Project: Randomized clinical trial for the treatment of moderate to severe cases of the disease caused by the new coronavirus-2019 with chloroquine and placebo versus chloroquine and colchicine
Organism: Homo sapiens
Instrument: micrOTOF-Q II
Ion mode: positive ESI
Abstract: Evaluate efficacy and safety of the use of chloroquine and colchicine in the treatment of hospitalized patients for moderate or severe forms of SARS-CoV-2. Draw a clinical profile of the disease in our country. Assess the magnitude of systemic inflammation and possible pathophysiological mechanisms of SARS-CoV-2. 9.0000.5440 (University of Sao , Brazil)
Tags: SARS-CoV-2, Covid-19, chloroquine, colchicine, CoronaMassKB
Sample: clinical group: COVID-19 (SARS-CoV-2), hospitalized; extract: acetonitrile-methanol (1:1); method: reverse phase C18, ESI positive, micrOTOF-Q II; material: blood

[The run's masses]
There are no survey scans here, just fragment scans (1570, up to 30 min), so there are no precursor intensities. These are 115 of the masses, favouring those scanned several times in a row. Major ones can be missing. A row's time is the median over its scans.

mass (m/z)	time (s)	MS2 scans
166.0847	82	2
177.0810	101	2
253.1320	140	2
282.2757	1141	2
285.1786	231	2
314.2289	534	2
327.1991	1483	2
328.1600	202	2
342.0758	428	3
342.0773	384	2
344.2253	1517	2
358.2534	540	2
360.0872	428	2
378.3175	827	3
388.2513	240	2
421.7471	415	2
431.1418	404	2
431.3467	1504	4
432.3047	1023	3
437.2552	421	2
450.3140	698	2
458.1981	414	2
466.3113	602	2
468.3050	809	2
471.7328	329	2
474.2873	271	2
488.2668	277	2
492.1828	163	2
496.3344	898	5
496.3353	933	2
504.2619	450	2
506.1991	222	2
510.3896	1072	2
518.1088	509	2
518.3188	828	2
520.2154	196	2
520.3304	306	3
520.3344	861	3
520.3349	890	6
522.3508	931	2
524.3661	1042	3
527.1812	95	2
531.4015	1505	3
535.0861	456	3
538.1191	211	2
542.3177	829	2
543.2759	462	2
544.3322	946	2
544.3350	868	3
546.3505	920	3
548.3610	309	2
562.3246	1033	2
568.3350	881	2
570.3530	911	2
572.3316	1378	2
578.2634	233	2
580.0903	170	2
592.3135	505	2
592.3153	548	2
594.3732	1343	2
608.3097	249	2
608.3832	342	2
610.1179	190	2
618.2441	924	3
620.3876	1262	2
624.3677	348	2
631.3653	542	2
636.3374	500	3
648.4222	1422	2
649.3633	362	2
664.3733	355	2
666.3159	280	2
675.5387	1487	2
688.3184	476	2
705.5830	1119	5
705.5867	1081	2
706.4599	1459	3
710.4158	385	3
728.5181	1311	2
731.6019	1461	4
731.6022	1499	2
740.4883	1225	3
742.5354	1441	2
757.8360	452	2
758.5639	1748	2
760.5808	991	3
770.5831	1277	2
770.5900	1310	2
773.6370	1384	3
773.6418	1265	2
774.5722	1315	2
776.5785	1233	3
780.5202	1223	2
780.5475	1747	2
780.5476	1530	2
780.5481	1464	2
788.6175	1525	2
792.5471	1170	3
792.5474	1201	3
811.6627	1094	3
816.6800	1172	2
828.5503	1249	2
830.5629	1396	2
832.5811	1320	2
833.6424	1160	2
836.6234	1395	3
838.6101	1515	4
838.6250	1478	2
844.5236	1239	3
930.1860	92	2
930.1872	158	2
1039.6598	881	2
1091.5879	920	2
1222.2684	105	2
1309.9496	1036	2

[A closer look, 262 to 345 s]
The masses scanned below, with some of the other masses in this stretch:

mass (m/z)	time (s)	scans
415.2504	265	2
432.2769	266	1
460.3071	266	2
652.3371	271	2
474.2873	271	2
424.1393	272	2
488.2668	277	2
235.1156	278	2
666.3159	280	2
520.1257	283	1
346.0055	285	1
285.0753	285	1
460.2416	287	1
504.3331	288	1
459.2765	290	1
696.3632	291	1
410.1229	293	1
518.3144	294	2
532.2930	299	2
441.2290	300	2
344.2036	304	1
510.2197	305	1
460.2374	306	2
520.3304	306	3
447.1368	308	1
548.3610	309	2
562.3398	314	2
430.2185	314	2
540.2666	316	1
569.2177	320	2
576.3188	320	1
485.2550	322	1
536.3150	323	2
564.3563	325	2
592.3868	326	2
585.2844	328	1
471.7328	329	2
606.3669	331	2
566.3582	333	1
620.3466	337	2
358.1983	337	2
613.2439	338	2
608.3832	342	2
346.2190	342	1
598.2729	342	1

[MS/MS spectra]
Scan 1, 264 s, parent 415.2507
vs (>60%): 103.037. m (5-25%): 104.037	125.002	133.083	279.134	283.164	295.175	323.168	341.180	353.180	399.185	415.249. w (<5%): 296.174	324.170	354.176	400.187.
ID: Likely Nonaethylene glycol, OCCOCCOCCOCCOCCOCCOCCOCCOCCO (C18H38O10, [M+H]+). Class: Organooxygen compounds. A better scan would help confirm this.
Peak assignments:
- 103.037: C4H7O3+
- 295.175: C13H27O7+ (piece *COCCOCCOCCOCCOCCOCCO)
- 341.180: C14H29O9+ (loss of C4H10O)
- 353.180: C15H29O9+
- 415.249: C18H39O10+ (precursor)
Candidates for C18H38O10 [M+H]+, with the chance of each:
- Nonaethylene glycol, OCCOCCOCCOCCOCCOCCOCCOCCOCCO (78%)
- other (22%)

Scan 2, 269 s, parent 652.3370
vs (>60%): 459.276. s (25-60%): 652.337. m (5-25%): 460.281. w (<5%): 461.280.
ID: Ion C26H54NO17+, likely [M+NH4]+ of C26H50O17; structure open.
Peak assignments:
- 459.276: C20H43O11+ (loss of C6H11NO6)
- 652.337: C26H54NO17+ (precursor)
Candidates for C26H50O17 [M+NH4]+, with the chance of each:
- O=C(O)C1OC(OCCOCCOCCOCCOCCOCCOCCOCCOCCOCCO)C(O)C(O)C1O (in silico) (20%)
- other (80%)

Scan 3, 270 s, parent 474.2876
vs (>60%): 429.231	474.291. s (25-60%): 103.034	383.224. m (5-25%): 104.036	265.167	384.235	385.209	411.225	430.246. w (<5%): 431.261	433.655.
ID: Mass differences fit C2H7N to 429.231, C3H9NO2 to 383.224.

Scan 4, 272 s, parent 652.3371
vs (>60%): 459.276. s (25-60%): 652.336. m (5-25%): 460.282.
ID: Ion C26H54NO17+, likely [M+NH4]+ of C26H50O17; structure open.
Peak assignments:
- 459.276: C20H43O11+ (loss of C6H11NO6)
- 652.336: C26H54NO17+ (precursor)
Candidates for C26H50O17 [M+NH4]+, with the chance of each:
- O=C(O)C1OC(OCCOCCOCCOCCOCCOCCOCCOCCOCCOCCO)C(O)C(O)C1O (in silico) (20%)
- other (80%)

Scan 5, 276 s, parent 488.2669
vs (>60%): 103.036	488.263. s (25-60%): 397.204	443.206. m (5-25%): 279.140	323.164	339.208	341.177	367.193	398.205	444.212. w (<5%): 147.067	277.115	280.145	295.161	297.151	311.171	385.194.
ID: Mass differences fit C2H7N to 443.206, C3H9NO2 to 397.204.

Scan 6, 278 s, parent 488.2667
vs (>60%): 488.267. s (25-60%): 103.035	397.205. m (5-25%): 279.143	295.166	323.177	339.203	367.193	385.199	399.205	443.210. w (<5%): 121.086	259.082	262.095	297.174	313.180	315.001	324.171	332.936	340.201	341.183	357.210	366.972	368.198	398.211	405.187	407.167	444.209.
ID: Mass differences fit C2H7N to 443.210, C3H9NO2 to 397.205.

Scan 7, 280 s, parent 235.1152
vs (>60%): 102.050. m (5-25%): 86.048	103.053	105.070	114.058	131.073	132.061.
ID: Low-mass fragments fit 105.070 C8H9+. Tentative formulas, best first: C14H19OS+ 0.43; C11H23OS2+ 0.09.

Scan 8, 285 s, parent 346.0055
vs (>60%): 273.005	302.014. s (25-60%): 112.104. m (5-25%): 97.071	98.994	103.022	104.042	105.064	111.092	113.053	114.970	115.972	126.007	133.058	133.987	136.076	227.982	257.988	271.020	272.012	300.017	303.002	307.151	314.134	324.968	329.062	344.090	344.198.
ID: Mass differences fit CO2 to 302.014. Low-mass fragments fit 111.092 C6H11N2+.

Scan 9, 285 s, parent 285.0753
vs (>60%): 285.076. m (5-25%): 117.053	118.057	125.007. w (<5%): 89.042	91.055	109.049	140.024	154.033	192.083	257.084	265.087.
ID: Low-mass fragments fit 117.053 C5H9O3+, 91.055 C7H7+.

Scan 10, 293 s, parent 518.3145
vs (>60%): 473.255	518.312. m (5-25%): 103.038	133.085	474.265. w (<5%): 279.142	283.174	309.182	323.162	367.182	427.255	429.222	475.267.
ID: Mass differences fit C2H7N to 473.255. Low-mass fragments fit 103.038 C4H7O3+.

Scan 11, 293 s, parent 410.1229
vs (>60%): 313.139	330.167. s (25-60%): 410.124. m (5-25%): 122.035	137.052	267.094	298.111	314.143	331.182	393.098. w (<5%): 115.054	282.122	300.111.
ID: Mass differences fit NH3 to 393.098, SO3 to 330.167. Tentative formulas, best first: C14H24N3O9S+ 0.10.

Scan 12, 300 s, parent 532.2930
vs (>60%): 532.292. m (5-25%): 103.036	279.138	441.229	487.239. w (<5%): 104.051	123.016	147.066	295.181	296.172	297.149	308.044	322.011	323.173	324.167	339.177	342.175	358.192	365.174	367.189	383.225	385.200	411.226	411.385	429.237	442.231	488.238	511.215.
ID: Mass differences fit C2H7N to 487.239, C3H9NO2 to 441.229.

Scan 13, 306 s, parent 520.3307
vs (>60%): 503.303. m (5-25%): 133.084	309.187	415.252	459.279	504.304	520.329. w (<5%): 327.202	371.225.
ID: Likely undecaethylene glycol, OCCOCCOCCOCCOCCOCCOCCOCCOCCOCCOCCO (C22H46O12, [M+NH4]+). Class: Organooxygen compounds.
Peak assignments:
- 133.084: C6H13O3+ (piece *CCOCCOCCO)
- 327.202: C14H31O8+ (piece *OCCOCCOCCOCCOCCOCCOCCO)
- 371.225: C16H35O9+ (piece *OCCOCCOCCOCCOCCOCCOCCOCCO)
- 415.252: C18H39O10+ (piece *OCCOCCOCCOCCOCCOCCOCCOCCOCCO)
- 459.279: C20H43O11+ (piece *OCCOCCOCCOCCOCCOCCOCCOCCOCCOCCO)
- 503.303: C22H47O12+ (loss of NH3)
- 520.329: C22H50NO12+ (precursor)
Candidates for C22H46O12 [M+NH4]+, with the chance of each:
- undecaethylene glycol, OCCOCCOCCOCCOCCOCCOCCOCCOCCOCCOCCO (83%)
- other (17%)

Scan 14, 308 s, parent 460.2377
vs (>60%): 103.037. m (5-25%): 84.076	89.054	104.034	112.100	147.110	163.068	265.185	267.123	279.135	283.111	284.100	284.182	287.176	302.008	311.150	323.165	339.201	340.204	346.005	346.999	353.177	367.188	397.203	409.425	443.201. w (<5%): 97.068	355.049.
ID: Low-mass fragments fit 104.034 C3H6NO3+, 103.037 C4H7O3+.

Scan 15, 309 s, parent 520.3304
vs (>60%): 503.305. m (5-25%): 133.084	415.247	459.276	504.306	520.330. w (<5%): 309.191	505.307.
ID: Likely undecaethylene glycol, OCCOCCOCCOCCOCCOCCOCCOCCOCCOCCOCCO (C22H46O12, [M+NH4]+).
Peak assignments:
- 133.084: C6H13O3+ (piece *CCOCCOCCO)
- 459.276: C20H43O11+ (piece *OCCOCCOCCOCCOCCOCCOCCOCCOCCOCCO)
- 503.305: C22H47O12+ (loss of NH3)
- 520.330: C22H50NO12+ (precursor)
Candidates for C22H46O12 [M+NH4]+, with the chance of each:
- undecaethylene glycol, OCCOCCOCCOCCOCCOCCOCCOCCOCCOCCOCCO (84%)
- other (16%)

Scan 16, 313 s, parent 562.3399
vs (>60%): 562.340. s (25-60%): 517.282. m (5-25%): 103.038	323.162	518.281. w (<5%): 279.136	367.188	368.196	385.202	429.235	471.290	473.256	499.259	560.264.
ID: Mass differences fit C2H7N to 517.282. Low-mass fragments fit 103.038 C4H7O3+.

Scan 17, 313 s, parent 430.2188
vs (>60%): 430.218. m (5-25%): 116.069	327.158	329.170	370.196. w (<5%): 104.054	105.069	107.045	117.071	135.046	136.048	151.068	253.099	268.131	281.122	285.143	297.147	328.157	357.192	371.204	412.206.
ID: Mass differences fit H2O to 412.206, C2H4O2 to 370.196. Low-mass fragments fit 116.069 C5H10NO2+.

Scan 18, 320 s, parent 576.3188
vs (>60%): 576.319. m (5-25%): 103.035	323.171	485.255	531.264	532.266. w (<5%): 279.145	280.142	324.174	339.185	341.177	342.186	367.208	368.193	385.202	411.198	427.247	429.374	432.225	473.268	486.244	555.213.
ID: Mass differences fit C2H7N to 531.264, C3H9NO2 to 485.255.

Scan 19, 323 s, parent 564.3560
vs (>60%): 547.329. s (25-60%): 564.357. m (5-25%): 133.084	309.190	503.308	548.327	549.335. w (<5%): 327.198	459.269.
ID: Likely dodecaethylene glycol, OCCOCCOCCOCCOCCOCCOCCOCCOCCOCCOCCOCCO (C24H50O13, [M+NH4]+). Class: Organooxygen compounds.
Peak assignments:
- 133.084: C6H13O3+ (piece *CCOCCOCCO)
- 309.190: C14H29O7+ (piece *CCOCCOCCOCCOCCOCCOCCO)
- 327.198: C14H31O8+ (piece *OCCOCCOCCOCCOCCOCCOCCO)
- 503.308: C22H47O12+ (piece *OCCOCCOCCOCCOCCOCCOCCOCCOCCOCCOCCO)
- 547.329: C24H51O13+ (loss of NH3)
- 548.327: C23H50NO13+ (loss of CH4)
- 564.357: C24H54NO13+ (precursor)
Candidates for C24H50O13 [M+NH4]+, with the chance of each:
- dodecaethylene glycol, OCCOCCOCCOCCOCCOCCOCCOCCOCCOCCOCCOCCO (79%)
- other (21%)

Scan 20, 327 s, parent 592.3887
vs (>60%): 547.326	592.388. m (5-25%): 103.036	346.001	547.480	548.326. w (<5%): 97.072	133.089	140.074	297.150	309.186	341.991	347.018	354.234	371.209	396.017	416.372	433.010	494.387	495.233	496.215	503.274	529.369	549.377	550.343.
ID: Tentative composition C26H58NO13+. This spectrum alone may not be enough to confirm it.
Peak assignments:
- 309.186: C21H25O2+
- 416.372: C24H50NO4+
- 547.326: C24H51O13+ (loss of C2H7N)
- 592.388: C26H58NO13+ (precursor)
Candidates for C26H54O13 [M+NH4]+, with the chance of each:
- CCOCCOCCOCCOCCOCCOCCOCCOCCOCCOCCOCCOCCO (28%)
- OCCOCCOCCOCCOCCOCCCCOCCOCCOCCOCCOCCOCCO (14%)
- other (58%)

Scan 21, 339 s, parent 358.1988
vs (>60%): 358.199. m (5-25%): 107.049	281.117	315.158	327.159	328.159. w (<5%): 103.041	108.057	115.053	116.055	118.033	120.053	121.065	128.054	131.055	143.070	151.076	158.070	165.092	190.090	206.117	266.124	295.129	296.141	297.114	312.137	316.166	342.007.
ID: Tentative composition C21H28NO4+.
Peak assignments:
- 107.049: C7H7O+
- 115.053: C9H7+
- 121.065: C8H9O+
- 143.070: C7H11O3+
- 151.076: C9H11O2+
- 165.092: C10H13O2+ (loss of C11H15NO2)
- 206.117: C12H16NO2+ (loss of C9H12O2)
- 281.117: C18H17O3+
- 295.129: C19H19O3+
- 315.158: C19H23O4+ (loss of C2H5N)
- 327.159: C20H23O4+ (loss of CH5N)
- 358.199: C21H28NO4+ (precursor)

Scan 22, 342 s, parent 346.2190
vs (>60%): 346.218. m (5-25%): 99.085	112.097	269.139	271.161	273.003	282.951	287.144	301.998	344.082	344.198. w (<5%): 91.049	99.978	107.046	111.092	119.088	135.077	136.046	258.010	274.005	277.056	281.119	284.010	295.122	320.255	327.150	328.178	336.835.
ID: Mass differences fit C3H9N to 287.144. Low-mass fragments fit 111.092 C6H11N2+.

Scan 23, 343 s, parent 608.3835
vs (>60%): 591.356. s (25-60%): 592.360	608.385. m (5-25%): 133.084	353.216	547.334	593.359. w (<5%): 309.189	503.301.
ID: Likely HO-PEG13-OH, OCCOCCOCCOCCOCCOCCOCCOCCOCCOCCOCCOCCOCCO (C26H54O14, [M+NH4]+).
Peak assignments:
- 133.084: C6H13O3+ (piece *CCOCCOCCO)
- 309.189: C14H29O7+ (piece *CCOCCOCCOCCOCCOCCOCCO)
- 503.301: C22H47O12+ (piece *OCCOCCOCCOCCOCCOCCOCCOCCOCCOCCOCCO)
- 547.334: C24H51O13+ (piece *OCCOCCOCCOCCOCCOCCOCCOCCOCCOCCOCCOCCO)
- 591.356: C26H55O14+ (loss of NH3)
- 608.385: C26H58NO14+ (precursor)
Candidates for C26H54O14 [M+NH4]+, with the chance of each:
- HO-PEG13-OH, OCCOCCOCCOCCOCCOCCOCCOCCOCCOCCOCCOCCOCCO (75%)
- other (25%)

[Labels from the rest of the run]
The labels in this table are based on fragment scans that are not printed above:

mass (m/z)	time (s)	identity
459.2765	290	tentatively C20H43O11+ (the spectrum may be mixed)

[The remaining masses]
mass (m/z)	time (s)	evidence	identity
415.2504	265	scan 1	likely Nonaethylene glycol, C18H38O10 [M+H]+, usually a lab contaminant
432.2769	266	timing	probably [M+NH4]+ of the molecule that gives 415.2504 (likely Nonaethylene glycol), usually a lab contaminant
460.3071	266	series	likely a PEG-type polymer or detergent, one of a series with steps of C2H4O
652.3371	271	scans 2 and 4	probably C26H50O17 [M+NH4]+
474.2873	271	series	likely a PEG-type polymer or detergent, one of a series with steps of C2H4O
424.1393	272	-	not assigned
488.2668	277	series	likely a PEG-type polymer or detergent, one of a series with steps of C2H4O
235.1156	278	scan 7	not assigned
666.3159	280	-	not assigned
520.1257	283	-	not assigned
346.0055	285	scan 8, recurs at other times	not assigned (perhaps background, or a peak's tail)
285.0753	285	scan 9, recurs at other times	not assigned (perhaps background, or a peak's tail)
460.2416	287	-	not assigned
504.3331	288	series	likely a PEG-type polymer or detergent, one of a series with steps of C2H4O
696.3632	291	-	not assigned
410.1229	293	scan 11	not assigned
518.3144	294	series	likely a PEG-type polymer or detergent, one of a series with steps of C2H4O
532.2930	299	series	likely a PEG-type polymer or detergent, one of a series with steps of C2H4O
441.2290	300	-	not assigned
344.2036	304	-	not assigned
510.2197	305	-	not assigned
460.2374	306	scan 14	not assigned
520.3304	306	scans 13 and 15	likely undecaethylene glycol, C22H46O12 [M+NH4]+, usually a lab contaminant
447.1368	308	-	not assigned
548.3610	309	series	likely a PEG-type polymer or detergent, one of a series with steps of C2H4O
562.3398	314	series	likely a PEG-type polymer or detergent, one of a series with steps of C2H4O
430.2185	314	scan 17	not assigned
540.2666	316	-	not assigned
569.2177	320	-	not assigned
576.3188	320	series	likely a PEG-type polymer or detergent, one of a series with steps of C2H4O
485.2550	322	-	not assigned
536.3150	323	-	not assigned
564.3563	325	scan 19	likely dodecaethylene glycol, C24H50O13 [M+NH4]+, usually a lab contaminant
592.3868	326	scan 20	tentatively C26H58NO13+, in a PEG-type series, so probably a contaminant
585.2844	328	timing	probably [M+K]+ of the molecule that gives 564.3563 (likely dodecaethylene glycol), usually a lab contaminant
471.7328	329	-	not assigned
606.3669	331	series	likely a PEG-type polymer or detergent, one of a series with steps of C2H4O
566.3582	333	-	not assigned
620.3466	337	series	likely a PEG-type polymer or detergent, one of a series with steps of C2H4O
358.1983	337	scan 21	tentatively C21H28NO4+
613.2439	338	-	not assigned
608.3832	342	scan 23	likely HO-PEG13-OH, C26H54O14 [M+NH4]+, usually a lab contaminant
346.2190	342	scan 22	not assigned
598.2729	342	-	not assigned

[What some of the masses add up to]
- At 265 s, 2 masses probably come from one molecule, likely Nonaethylene glycol (C18H38O10), usually a lab contaminant: 415.2504 [M+H]+ and 432.2769 [M+NH4]+.
- At 325 s, 2 masses probably come from one molecule, likely dodecaethylene glycol (C24H50O13), usually a lab contaminant: 564.3563 [M+NH4]+ and 585.2844 [M+K]+.